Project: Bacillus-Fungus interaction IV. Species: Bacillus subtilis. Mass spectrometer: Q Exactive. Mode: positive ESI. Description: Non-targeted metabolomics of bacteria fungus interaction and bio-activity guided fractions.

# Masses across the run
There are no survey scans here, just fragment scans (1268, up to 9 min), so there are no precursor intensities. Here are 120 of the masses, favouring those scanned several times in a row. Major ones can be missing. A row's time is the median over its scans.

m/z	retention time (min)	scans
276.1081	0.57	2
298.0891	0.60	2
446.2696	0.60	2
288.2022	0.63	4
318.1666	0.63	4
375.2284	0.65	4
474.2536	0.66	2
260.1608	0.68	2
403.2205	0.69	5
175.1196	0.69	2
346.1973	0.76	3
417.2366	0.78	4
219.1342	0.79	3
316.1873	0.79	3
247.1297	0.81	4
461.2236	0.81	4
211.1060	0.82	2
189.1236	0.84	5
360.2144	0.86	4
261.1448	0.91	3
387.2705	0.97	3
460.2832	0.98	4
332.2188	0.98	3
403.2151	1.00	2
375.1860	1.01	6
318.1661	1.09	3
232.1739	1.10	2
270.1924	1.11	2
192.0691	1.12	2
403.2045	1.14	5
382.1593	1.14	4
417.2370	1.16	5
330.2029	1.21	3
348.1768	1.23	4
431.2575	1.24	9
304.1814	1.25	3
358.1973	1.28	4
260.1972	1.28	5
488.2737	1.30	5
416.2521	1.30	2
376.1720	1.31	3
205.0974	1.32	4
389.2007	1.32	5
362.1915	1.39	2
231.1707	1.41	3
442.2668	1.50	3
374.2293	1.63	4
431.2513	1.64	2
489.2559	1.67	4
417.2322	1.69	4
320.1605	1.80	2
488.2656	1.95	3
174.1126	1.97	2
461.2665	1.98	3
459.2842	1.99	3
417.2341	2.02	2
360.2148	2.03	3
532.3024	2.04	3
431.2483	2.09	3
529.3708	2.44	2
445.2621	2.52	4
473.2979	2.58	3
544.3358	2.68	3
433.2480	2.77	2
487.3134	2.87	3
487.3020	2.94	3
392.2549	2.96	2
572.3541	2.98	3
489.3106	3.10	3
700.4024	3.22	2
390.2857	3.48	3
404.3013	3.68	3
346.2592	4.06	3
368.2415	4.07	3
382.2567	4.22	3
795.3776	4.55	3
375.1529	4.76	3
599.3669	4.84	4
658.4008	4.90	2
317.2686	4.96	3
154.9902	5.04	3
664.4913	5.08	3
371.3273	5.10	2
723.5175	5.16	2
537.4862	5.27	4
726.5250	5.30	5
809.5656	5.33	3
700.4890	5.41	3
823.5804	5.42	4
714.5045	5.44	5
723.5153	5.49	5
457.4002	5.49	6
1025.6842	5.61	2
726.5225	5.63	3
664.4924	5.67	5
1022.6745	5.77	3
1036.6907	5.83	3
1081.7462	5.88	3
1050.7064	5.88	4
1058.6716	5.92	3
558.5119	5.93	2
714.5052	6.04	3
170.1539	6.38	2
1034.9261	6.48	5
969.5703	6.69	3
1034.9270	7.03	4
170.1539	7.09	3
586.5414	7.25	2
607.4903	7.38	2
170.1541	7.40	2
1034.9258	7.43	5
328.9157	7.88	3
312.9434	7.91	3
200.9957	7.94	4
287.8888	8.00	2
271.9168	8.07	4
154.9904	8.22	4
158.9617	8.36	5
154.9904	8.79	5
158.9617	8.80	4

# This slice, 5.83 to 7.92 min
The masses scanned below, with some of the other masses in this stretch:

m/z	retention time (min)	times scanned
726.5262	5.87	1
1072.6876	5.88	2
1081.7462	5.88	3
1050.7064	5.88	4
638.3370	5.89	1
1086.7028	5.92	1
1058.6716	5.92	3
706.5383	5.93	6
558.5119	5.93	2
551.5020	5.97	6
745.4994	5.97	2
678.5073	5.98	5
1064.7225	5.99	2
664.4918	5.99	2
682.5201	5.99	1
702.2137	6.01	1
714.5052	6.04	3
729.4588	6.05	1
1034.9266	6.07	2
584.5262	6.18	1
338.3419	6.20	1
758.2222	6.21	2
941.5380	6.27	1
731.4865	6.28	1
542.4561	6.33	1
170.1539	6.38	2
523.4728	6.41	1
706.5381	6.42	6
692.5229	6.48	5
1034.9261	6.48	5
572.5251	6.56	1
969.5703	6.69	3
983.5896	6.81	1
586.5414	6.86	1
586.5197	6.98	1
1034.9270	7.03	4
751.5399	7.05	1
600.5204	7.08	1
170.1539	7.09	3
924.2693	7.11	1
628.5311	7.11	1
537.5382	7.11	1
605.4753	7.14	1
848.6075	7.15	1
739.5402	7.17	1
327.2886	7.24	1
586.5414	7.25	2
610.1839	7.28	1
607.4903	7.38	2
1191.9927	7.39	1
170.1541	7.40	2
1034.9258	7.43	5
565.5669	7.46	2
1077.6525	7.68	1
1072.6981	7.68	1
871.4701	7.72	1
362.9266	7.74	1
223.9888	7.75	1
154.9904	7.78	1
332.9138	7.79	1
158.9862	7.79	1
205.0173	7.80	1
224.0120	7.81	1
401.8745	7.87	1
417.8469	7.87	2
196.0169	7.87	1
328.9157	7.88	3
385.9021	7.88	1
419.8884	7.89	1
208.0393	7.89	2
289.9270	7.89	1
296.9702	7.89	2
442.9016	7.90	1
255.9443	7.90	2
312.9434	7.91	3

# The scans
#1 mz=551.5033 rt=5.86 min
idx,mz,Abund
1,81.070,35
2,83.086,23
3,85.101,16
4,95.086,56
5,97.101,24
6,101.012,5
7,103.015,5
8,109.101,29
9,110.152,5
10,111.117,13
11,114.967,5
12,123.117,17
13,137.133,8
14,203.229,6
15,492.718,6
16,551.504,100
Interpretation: Best ion formula, uncertain: C35H67O4+.
Annotated peaks:
  81.070 C6H9+
  83.086 C6H11+
  85.101 C6H13+
  95.086 C7H11+
  97.101 C7H13+
  109.101 C8H13+
  111.117 C8H15+
  123.117 C9H15+
  137.133 C10H17+
  551.504 C35H67O4+ precursor

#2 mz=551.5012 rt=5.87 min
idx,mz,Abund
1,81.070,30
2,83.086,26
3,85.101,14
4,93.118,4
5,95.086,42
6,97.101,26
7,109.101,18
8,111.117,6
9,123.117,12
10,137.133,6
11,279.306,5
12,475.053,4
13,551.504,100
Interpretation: Best ion formula, uncertain: C35H67O4+.
Annotated peaks:
  81.070 C6H9+
  83.086 C6H11+
  85.101 C6H13+
  95.086 C7H11+
  97.101 C7H13+
  109.101 C8H13+
  111.117 C8H15+
  123.117 C9H15+
  137.133 C10H17+
  279.306 C20H39+
  551.504 C35H67O4+ precursor

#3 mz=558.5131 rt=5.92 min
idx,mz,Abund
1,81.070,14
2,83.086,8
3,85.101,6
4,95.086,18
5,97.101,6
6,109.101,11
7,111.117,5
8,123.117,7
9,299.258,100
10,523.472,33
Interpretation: Best ion formula, uncertain: C33H68NO5+.
Annotated peaks:
  81.070 C6H9+
  83.086 C6H11+
  85.101 C6H13+
  95.086 C7H11+
  97.101 C7H13+
  109.101 C8H13+
  111.117 C8H15+
  123.117 C9H15+
  299.258 C18H35O3+
  523.472 C33H63O4+ (loss of H2O + NH3)

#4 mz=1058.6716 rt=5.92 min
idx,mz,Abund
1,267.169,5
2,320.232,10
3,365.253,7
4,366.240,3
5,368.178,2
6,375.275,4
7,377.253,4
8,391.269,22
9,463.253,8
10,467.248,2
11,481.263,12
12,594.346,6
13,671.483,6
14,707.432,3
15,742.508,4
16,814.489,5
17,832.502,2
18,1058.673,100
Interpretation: Ion C53H93N7NaO13+, likely [M+Na]+ of C53H93N7O13; structure open. (p = 0.97).
Annotated peaks:
  267.169 C12H24N2NaO3+
  320.232 C16H31N3NaO2+
  1058.673 C53H93N7NaO13+ precursor
Chance of each structure for C53H93N7O13 [M+Na]+:
  Surfactin C, CC(C)CCCCCCCCCC1CC(O)=NC(CCC(=O)O)C(O)=NC(CC(C)C)C(O)=NC(CC(C)C)C(O)=NC(C(C)C)C(O)=NC(CC(=O)O)C(O)=NC(CC(C)C)C(O)=NC(CC(C)C)C(=O)O1: 0.18
  CC(C)CCCCCCCCCCC1OC(=O)C(CC(C)C)NC(=O)C(CC(C)C)NC(=O)C(CC(=O)O)NC(=O)C(C(C)C)NC(=O)C(CC(C)C)NC(=O)C(CC(C)C)NC(=O)C(CCC(=O)O)NC1=O: 0.10
  CCCCCCCCCCCCC1CC(=O)NC(CCC(=O)O)C(=O)NC(CC(C)C)C(=O)NC(CC(C)C)C(=O)NC(C(C)C)C(=O)NC(CC(=O)O)C(=O)NC(CC(C)C)C(=O)NC(CC(C)C)C(=O)O1: 0.07
  CCC(C)CCCCCCCCC1CC(O)=NC(CCC(=O)O)C(O)=NC(CC(C)C)C(O)=NC(CC(C)C)C(O)=NC(C(C)C)C(O)=NC(CC(=O)O)C(O)=NC(CC(C)C)C(O)=NC(CC(C)C)C(=O)O1: 0.06
  CCC(C)CCCCCCCCC1CC(=O)NC(CCC(=O)O)C(=O)NC(CC(C)C)C(=O)NC(CC(C)C)C(=O)NC(C(C)C)C(=O)NC(CC(=O)O)C(=O)NC(CC(C)C)C(=O)NC(C(C)CC)C(=O)O1: 0.05
  not listed: 0.54

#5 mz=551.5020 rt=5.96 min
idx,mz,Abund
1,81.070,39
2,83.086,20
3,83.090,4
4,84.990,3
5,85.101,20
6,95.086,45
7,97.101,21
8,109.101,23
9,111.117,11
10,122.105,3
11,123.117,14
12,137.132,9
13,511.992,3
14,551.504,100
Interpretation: Best ion formula, uncertain: C35H67O4+. (p = 0.70).
Annotated peaks:
  81.070 C6H9+
  83.086 C6H11+
  85.101 C6H13+
  95.086 C7H11+
  97.101 C7H13+
  109.101 C8H13+
  111.117 C8H15+
  123.117 C9H15+
  137.132 C10H17+
  551.504 C35H67O4+ precursor

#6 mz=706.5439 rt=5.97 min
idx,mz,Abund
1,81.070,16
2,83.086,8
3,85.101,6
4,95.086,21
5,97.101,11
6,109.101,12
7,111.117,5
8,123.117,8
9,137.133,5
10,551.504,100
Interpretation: Fragments with one fitting formula: 123.117 C9H15+, 109.101 C8H13+, 97.101 C7H13+, 95.086 C7H11+, 85.101 C6H13+, 83.086 C6H11+, 81.070 C6H9+. Formula candidates: C38H76NO10+, score 0.29; C45H72NO5+, score 0.10.

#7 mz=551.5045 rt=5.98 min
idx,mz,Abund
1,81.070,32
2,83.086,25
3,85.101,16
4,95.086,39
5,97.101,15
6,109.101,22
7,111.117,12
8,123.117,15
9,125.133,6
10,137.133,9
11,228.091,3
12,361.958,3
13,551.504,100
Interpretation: Best ion formula, uncertain: C35H67O4+. (p = 0.70).
Annotated peaks:
  81.070 C6H9+
  83.086 C6H11+
  85.101 C6H13+
  95.086 C7H11+
  97.101 C7H13+
  109.101 C8H13+
  111.117 C8H15+
  123.117 C9H15+
  125.133 C9H17+
  137.133 C10H17+
  551.504 C35H67O4+ precursor

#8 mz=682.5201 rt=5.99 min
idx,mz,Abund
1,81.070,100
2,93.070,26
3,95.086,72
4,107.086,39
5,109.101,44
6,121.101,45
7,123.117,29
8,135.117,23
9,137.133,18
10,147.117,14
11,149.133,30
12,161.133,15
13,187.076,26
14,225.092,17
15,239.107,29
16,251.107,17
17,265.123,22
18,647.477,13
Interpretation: Ion C46H68NO3+, likely [M+NH4]+ of C46H64O3; structure open. (p = 0.98).
Annotated peaks:
  81.070 C6H9+
  93.070 C7H9+
  95.086 C7H11+
  107.086 C8H11+
  109.101 C8H13+
  121.101 C9H13+
  123.117 C9H15+
  135.117 C10H15+
  137.133 C10H17+
  147.117 C11H15+
  149.133 C11H17+
  161.133 C12H17+
  187.076 C12H11O2+
  225.092 C15H13O2+
  239.107 C16H15O2+
  251.107 C17H15O2+
  265.123 C18H17O2+

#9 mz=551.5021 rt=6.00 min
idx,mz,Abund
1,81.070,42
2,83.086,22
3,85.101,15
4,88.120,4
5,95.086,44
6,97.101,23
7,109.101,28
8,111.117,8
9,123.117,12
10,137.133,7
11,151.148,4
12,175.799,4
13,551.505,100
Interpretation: Best ion formula, uncertain: C35H67O4+. (p = 0.70).
Annotated peaks:
  81.070 C6H9+
  83.086 C6H11+
  85.101 C6H13+
  95.086 C7H11+
  97.101 C7H13+
  109.101 C8H13+
  111.117 C8H15+
  123.117 C9H15+
  137.133 C10H17+
  151.148 C11H19+
  551.505 C35H67O4+ precursor

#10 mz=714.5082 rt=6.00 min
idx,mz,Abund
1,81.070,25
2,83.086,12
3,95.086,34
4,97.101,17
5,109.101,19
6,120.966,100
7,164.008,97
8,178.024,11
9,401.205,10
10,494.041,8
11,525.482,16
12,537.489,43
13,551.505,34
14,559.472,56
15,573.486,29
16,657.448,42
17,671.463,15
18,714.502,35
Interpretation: The ion is C37H74NNaO8P+. (p = 0.97). Likely class: Glycerophospholipids.
Annotated peaks:
  81.070 C6H9+
  83.086 C6H11+
  95.086 C7H11+
  97.101 C7H13+
  109.101 C8H13+
  164.008 C2H8NNaO4P+
  178.024 C3H10NNaO4P+
  537.489 C34H65O4+ (loss of C3H9NNaO4P)
  551.505 C35H67O4+ (loss of C2H7NNaO4P)
  573.486 C35H66NaO4+ (loss of C2H8NO4P)
  657.448 C34H67NaO8P+ (loss of C3H7N)
  671.463 C35H69NaO8P+ (loss of C2H5N)
  714.502 C37H74NNaO8P+ precursor

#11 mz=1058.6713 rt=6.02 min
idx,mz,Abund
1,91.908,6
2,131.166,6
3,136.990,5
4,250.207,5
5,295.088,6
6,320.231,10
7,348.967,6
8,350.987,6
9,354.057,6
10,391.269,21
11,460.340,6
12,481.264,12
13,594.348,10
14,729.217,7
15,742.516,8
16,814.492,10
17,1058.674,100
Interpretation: Ion C53H93N7NaO13+, likely [M+Na]+ of C53H93N7O13; structure open. (p = 0.94).
Chance of each structure for C53H93N7O13 [M+Na]+:
  CC(C)CCCCCCCCCCC1OC(=O)C(CC(C)C)NC(=O)C(CC(C)C)NC(=O)C(CC(=O)O)NC(=O)C(C(C)C)NC(=O)C(CC(C)C)NC(=O)C(CC(C)C)NC(=O)C(CCC(=O)O)NC1=O: 0.16
  CCCCCCCCCCCCC1CC(=O)NC(CCC(=O)O)C(=O)NC(CC(C)C)C(=O)NC(CC(C)C)C(=O)NC(C(C)C)C(=O)NC(CC(=O)O)C(=O)NC(CC(C)C)C(=O)NC(CC(C)C)C(=O)O1: 0.06
  [Ile7]-surfactin, CCC(C)C1NC(=O)C(CC(C)C)NC(=O)C(CC(=O)O)NC(=O)C(C(C)C)NC(=O)C(CC(C)C)NC(=O)C(CC(C)C)NC(=O)C(CCC(=O)O)NC(=O)CC(CCCCCCCCCC(C)C)OC1=O: 0.04
  not listed: 0.74

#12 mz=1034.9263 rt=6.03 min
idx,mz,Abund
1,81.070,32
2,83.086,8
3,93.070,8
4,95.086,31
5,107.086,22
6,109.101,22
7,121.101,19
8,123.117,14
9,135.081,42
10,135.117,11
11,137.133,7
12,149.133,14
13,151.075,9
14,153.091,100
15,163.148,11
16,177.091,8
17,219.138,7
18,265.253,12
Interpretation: Fragments with one fitting formula: 163.148 C12H19+, 149.133 C11H17+, 137.133 C10H17+, 135.117 C10H15+, 135.081 C9H11O+, 123.117 C9H15+, 121.101 C9H13+, 109.101 C8H13+, 107.086 C8H11+, 95.086 C7H11+, 93.070 C7H9+, 83.086 C6H11+, 81.070 C6H9+.

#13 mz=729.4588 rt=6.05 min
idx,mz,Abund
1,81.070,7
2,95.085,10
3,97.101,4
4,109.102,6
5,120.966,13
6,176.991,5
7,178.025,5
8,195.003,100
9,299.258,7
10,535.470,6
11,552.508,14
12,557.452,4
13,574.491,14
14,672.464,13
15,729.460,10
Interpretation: Fragments with one fitting formula: 109.102 C8H13+, 95.085 C7H11+, 81.070 C6H9+.

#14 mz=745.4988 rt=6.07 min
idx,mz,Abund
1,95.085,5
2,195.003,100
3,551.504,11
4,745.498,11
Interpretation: Ion C38H75NaO10P+, likely [M+Na]+ of C38H75O10P; structure open. (p = 0.99).
Annotated peaks:
  95.085 C7H11+
  195.003 C3H9NaO6P+
  551.504 C35H67O4+ (loss of C3H8NaO6P)
  745.498 C38H75NaO10P+ precursor

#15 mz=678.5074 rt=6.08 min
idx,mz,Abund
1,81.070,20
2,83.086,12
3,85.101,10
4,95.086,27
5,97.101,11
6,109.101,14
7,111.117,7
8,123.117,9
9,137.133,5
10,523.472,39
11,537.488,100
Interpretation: phosphatidylethanolamine; PE 31:0; C36H72NO8P; [M+H]+.
Annotated peaks:
  81.070 C6H9+
  83.086 C6H11+
  85.101 C6H13+
  95.086 C7H11+
  97.101 C7H13+
  109.101 C8H13+
  111.117 C8H15+
  123.117 C9H15+
  137.133 C10H17+
  523.472 C33H63O4+ (loss of C3H10NO4P)
  537.488 C34H65O4+ (loss of C2H8NO4P)

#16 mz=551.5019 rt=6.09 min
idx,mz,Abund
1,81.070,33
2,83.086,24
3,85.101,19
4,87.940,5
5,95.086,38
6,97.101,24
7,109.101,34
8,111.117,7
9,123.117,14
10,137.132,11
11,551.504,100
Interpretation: Best ion formula, uncertain: C35H67O4+. (p = 0.70).
Annotated peaks:
  81.070 C6H9+
  83.086 C6H11+
  85.101 C6H13+
  95.086 C7H11+
  97.101 C7H13+
  109.101 C8H13+
  111.117 C8H15+
  123.117 C9H15+
  137.132 C10H17+
  551.504 C35H67O4+ precursor

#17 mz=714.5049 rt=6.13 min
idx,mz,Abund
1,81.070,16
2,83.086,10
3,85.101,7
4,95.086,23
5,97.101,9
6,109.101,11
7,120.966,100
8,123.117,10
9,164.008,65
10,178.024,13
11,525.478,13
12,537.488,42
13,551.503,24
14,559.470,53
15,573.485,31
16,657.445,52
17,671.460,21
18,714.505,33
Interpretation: The ion is C37H74NNaO8P+. (p = 0.97).
Annotated peaks:
  81.070 C6H9+
  83.086 C6H11+
  85.101 C6H13+
  95.086 C7H11+
  97.101 C7H13+
  109.101 C8H13+
  123.117 C9H15+
  164.008 C2H8NNaO4P+
  178.024 C3H10NNaO4P+
  573.485 C35H66NaO4+ (loss of C2H8NO4P)
  657.445 C34H67NaO8P+ (loss of C3H7N)
  671.460 C35H69NaO8P+ (loss of C2H5N)
  714.505 C37H74NNaO8P+ precursor

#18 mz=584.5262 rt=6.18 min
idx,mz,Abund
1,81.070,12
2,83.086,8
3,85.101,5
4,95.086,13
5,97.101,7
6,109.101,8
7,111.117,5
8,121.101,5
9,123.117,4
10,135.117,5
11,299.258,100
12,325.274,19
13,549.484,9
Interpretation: DG 15:0_17:1, C35H66O5, [M+NH4]+; diacylglycerol by its class-specific fragments.
Annotated peaks:
  81.070 C6H9+
  83.086 C6H11+
  85.101 C6H13+
  95.086 C7H11+
  97.101 C7H13+
  109.101 C8H13+
  111.117 C8H15+
  121.101 C9H13+
  123.117 C9H15+
  135.117 C10H15+
  299.258 C18H35O3+
  325.274 C20H37O3+

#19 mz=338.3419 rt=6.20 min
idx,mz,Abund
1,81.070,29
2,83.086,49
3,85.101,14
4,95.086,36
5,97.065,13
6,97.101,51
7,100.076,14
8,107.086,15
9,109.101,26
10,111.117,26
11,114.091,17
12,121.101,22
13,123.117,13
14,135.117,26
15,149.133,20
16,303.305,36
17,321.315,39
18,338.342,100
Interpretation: Ion C22H44NO+, likely [M+H]+ of C22H43NO; structure open. (p = 0.97). Likely class: Fatty Acyls.
Annotated peaks:
  81.070 C6H9+
  83.086 C6H11+
  85.101 C6H13+
  95.086 C7H11+
  97.065 C6H9O+
  97.101 C7H13+
  100.076 C5H10NO+
  107.086 C8H11+
  109.101 C8H13+
  111.117 C8H15+
  114.091 C6H12NO+
  121.101 C9H13+
  123.117 C9H15+
  135.117 C10H15+
  149.133 C11H17+
  303.305 C22H39+ (loss of H2O + NH3)
  321.315 C22H41O+ (loss of NH3)
  338.342 C22H44NO+ precursor

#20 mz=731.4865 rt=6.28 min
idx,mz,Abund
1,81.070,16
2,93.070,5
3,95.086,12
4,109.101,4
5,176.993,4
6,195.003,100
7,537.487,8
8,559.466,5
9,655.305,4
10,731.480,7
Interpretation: Ion C37H73NaO10P+, likely [M+Na]+ of C37H73O10P; structure open. (p = 0.95).
Annotated peaks:
  81.070 C6H9+
  93.070 C7H9+
  95.086 C7H11+
  109.101 C8H13+
  176.993 C3H7NaO5P+
  195.003 C3H9NaO6P+
  731.480 C37H73NaO10P+ precursor

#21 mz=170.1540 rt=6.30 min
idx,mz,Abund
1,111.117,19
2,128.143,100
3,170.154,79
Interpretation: Ion C10H20NO+, likely [M+H]+ of C10H19NO; structure open. (p = 0.92).
Annotated peaks:
  111.117 C8H15+ (loss of C2H5NO)
  128.143 C8H18N+ (loss of C2H2O)
  170.154 C10H20NO+ precursor

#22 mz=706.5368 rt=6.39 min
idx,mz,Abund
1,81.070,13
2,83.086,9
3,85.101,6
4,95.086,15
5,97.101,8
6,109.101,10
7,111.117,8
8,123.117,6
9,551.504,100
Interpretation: The ion is C38H77NO8P+. (p = 1.00).
Annotated peaks:
  81.070 C6H9+
  83.086 C6H11+
  85.101 C6H13+
  95.086 C7H11+
  97.101 C7H13+
  109.101 C8H13+
  111.117 C8H15+
  123.117 C9H15+
  551.504 C35H67O4+ (loss of C3H10NO4P)

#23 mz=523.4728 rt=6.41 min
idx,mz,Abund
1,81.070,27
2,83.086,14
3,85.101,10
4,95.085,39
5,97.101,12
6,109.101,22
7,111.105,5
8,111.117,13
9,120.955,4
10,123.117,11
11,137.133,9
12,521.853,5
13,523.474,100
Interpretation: Best ion formula, uncertain: C33H63O4+. (p = 0.66).
Annotated peaks:
  81.070 C6H9+
  83.086 C6H11+
  85.101 C6H13+
  95.085 C7H11+
  97.101 C7H13+
  109.101 C8H13+
  111.117 C8H15+
  123.117 C9H15+
  137.133 C10H17+
  523.474 C33H63O4+ precursor

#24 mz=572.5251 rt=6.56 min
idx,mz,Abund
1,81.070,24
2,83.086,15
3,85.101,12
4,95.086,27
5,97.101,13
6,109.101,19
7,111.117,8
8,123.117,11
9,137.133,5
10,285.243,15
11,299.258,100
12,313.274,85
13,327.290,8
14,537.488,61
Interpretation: Fragments are those of a diacylglycerol. Mass fits DG 15:0_16:0, C34H66O5, as [M+NH4]+. Branching and the place of the chain on the backbone are not determined.
Annotated peaks:
  81.070 C6H9+
  83.086 C6H11+
  85.101 C6H13+
  95.086 C7H11+
  97.101 C7H13+
  109.101 C8H13+
  111.117 C8H15+
  123.117 C9H15+
  137.133 C10H17+
  285.243 C17H33O3+
  299.258 C18H35O3+
  313.274 C19H37O3+
  327.290 C20H39O3+
  537.488 C34H65O4+ (loss of H2O + NH3)

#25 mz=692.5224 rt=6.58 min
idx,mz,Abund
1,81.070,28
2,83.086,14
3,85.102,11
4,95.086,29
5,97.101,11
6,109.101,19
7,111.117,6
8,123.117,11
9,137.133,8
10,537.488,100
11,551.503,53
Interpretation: Lipid: PE 32:0 (C37H74NO8P, [M+H]+). Sum composition; the individual chains are not resolved.
Annotated peaks:
  81.070 C6H9+
  83.086 C6H11+
  85.102 C6H13+
  95.086 C7H11+
  97.101 C7H13+
  109.101 C8H13+
  111.117 C8H15+
  123.117 C9H15+
  137.133 C10H17+
  537.488 C34H65O4+ (loss of C3H10NO4P)
  551.503 C35H67O4+ (loss of C2H8NO4P)

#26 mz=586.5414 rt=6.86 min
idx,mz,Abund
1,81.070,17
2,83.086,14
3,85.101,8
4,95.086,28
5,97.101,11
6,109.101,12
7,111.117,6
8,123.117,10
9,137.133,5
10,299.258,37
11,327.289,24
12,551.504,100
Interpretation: Lipid: DG 15:0_17:0 (C35H68O5, [M+NH4]+). The spectrum gives chain length, not branching or attachment site.
Annotated peaks:
  81.070 C6H9+
  83.086 C6H11+
  85.101 C6H13+
  95.086 C7H11+
  97.101 C7H13+
  109.101 C8H13+
  111.117 C8H15+
  123.117 C9H15+
  137.133 C10H17+
  299.258 C18H35O3+
  327.289 C20H39O3+
  551.504 C35H67O4+ (loss of H2O + NH3)

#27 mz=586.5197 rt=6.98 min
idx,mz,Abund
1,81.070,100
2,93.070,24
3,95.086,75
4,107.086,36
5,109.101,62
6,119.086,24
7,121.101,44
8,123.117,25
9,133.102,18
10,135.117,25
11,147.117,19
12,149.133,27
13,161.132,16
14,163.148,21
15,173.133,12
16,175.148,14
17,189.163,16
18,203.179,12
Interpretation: Ion C38H68NO3+, likely [M+NH4]+ of C38H64O3; structure open. (p = 0.93).
Annotated peaks:
  81.070 C6H9+
  93.070 C7H9+
  95.086 C7H11+
  107.086 C8H11+
  109.101 C8H13+
  119.086 C9H11+
  121.101 C9H13+
  123.117 C9H15+
  133.102 C10H13+
  135.117 C10H15+
  147.117 C11H15+
  149.133 C11H17+
  161.132 C12H17+
  163.148 C12H19+
  173.133 C13H17+
  175.148 C13H19+
  189.163 C14H21+
  203.179 C15H23+
Chance of each structure for C38H64O3 [M+NH4]+:
  CC(C)=CCCC(C)=CCCC(C)=CCCC(C)=CCCC(C)=CCCC(C)=CCCC(C)=CCOCC(O)CO: 0.10
  not listed: 0.90

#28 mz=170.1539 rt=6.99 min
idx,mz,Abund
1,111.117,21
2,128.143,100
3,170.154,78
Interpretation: Ion C10H20NO+, likely [M+H]+ of C10H19NO; structure open. (p = 0.92).
Annotated peaks:
  111.117 C8H15+ (loss of C2H5NO)
  128.143 C8H18N+ (loss of C2H2O)
  170.154 C10H20NO+ precursor

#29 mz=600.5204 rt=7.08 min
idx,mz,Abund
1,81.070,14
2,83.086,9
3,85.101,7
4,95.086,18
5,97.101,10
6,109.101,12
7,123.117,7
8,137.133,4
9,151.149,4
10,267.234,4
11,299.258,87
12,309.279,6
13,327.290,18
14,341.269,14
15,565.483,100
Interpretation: Ion C35H70NO6+, likely [M+NH4]+ of C35H66O6; structure open. (p = 0.99). Likely class: Glycerolipids.
Annotated peaks:
  81.070 C6H9+
  83.086 C6H11+
  85.101 C6H13+
  95.086 C7H11+
  97.101 C7H13+
  109.101 C8H13+
  123.117 C9H15+
  137.133 C10H17+
  151.149 C11H19+
  299.258 C18H35O3+
  309.279 C20H37O2+
  327.290 C20H39O3+
  341.269 C20H37O4+
  565.483 C35H65O5+ (loss of H2O + NH3)

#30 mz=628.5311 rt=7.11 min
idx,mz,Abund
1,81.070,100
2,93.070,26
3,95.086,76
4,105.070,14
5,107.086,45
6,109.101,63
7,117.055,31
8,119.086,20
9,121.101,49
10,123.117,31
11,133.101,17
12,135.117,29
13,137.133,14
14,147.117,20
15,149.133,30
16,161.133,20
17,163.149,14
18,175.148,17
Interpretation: Ion C40H70NO4+, likely [M+NH4]+ of C40H66O4; structure open. (p = 0.98). Likely class: Prenol lipids.
Annotated peaks:
  81.070 C6H9+
  93.070 C7H9+
  95.086 C7H11+
  105.070 C8H9+
  107.086 C8H11+
  109.101 C8H13+
  117.055 C5H9O3+
  119.086 C9H11+
  121.101 C9H13+
  123.117 C9H15+
  133.101 C10H13+
  135.117 C10H15+
  137.133 C10H17+
  147.117 C11H15+
  149.133 C11H17+
  161.133 C12H17+
  163.149 C12H19+
  175.148 C13H19+

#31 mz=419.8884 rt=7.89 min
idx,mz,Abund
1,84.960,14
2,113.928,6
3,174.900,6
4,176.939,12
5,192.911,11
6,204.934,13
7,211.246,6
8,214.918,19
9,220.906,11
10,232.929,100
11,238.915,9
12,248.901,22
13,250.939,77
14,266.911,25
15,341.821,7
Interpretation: Likely inorganic or metal-containing ion. (p = 0.80)

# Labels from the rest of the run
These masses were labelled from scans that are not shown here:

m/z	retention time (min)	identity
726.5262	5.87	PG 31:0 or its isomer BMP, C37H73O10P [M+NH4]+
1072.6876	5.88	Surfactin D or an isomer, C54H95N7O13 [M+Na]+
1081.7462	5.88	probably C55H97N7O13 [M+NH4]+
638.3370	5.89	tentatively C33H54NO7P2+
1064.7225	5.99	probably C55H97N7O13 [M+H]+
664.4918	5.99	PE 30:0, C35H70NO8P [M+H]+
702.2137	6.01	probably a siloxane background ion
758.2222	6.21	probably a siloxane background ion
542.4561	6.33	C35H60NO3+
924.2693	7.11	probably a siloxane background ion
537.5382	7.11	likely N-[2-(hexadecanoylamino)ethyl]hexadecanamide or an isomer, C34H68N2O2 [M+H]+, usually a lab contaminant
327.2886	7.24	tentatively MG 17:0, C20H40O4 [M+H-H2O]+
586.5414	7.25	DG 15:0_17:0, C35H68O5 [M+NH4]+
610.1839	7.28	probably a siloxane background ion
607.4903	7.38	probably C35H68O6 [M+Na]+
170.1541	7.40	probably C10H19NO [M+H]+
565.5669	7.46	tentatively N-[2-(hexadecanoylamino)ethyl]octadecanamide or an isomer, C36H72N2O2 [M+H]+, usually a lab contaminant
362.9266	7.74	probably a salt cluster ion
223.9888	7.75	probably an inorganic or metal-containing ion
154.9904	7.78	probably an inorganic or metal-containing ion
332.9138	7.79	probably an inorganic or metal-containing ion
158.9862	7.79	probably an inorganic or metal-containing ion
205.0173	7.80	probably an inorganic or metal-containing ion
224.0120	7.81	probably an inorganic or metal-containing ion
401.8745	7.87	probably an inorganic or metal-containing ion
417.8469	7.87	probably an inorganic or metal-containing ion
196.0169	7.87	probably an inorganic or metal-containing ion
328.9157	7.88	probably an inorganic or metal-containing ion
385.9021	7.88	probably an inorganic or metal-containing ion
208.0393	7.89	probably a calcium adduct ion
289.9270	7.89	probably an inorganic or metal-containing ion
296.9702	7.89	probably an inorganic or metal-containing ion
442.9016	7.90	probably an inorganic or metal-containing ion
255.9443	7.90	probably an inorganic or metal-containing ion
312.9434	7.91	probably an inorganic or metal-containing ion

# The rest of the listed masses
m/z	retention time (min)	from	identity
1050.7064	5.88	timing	probably [M+H]+ of the molecule that gives 1072.6876 (Surfactin D or an isomer)
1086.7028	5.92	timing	probably [M+Na]+ of the molecule that gives 1064.7225 (C55H97N7O13)
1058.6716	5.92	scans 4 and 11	probably C53H93N7O13 [M+Na]+
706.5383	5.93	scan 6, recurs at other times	unlabelled (perhaps background, or a peak's tail)
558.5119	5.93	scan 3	tentatively C33H68NO5+
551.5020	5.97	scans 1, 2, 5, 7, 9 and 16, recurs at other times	tentatively C35H67O4+ (perhaps background, or a peak's tail)
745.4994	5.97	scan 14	probably C38H75O10P [M+Na]+
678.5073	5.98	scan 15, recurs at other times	PE 31:0, C36H72NO8P [M+H]+ (perhaps background, or a peak's tail)
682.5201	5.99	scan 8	probably C46H64O3 [M+NH4]+
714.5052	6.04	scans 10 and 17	C37H74NNaO8P+
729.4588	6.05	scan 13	unlabelled
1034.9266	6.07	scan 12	unlabelled
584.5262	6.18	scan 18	DG 15:0_17:1, C35H66O5 [M+NH4]+
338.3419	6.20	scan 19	probably C22H43NO [M+H]+
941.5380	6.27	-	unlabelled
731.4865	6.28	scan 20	probably C37H73O10P [M+Na]+
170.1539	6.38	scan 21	probably C10H19NO [M+H]+
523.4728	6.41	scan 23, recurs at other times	tentatively C33H63O4+ (perhaps background, or a peak's tail)
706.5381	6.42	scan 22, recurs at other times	C38H77NO8P+ (perhaps background, or a peak's tail)
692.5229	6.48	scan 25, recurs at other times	PE 32:0, C37H74NO8P [M+H]+ (perhaps background, or a peak's tail)
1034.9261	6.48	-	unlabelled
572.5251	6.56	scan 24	DG 15:0_16:0, C34H66O5 [M+NH4]+
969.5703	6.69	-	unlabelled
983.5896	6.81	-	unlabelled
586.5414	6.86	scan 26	DG 15:0_17:0, C35H68O5 [M+NH4]+
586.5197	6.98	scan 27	probably C38H64O3 [M+NH4]+
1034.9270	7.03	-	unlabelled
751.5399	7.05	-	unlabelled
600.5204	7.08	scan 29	probably C35H66O6 [M+NH4]+
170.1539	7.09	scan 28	probably C10H19NO [M+H]+
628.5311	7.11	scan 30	probably C40H66O4 [M+NH4]+
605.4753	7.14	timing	probably [M+Na]+ of the molecule that gives 600.5204 (C35H66O6)
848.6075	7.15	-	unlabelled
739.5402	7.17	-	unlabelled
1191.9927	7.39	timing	probably [2M+Na]+ of the molecule that gives 607.4903 (C35H68O6)
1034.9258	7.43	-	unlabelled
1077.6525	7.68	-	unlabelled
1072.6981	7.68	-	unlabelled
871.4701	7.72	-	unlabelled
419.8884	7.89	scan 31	probably an inorganic or metal-containing ion

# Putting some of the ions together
- At 5.88 min, 2 masses probably come from one molecule, Surfactin D or an isomer (C54H95N7O13): 1072.6876 [M+Na]+ and 1050.7064 [M+H]+.
- At 5.99 min, 2 masses probably come from one molecule, C55H97N7O13: 1064.7225 [M+H]+ and 1086.7028 [M+Na]+.
- At 7.08 min, 2 masses probably come from one molecule, C35H66O6: 600.5204 [M+NH4]+ and 605.4753 [M+Na]+.
- At 7.38 min, 2 masses probably come from one molecule, C35H68O6: 607.4903 [M+Na]+ and 1191.9927 [2M+Na]+.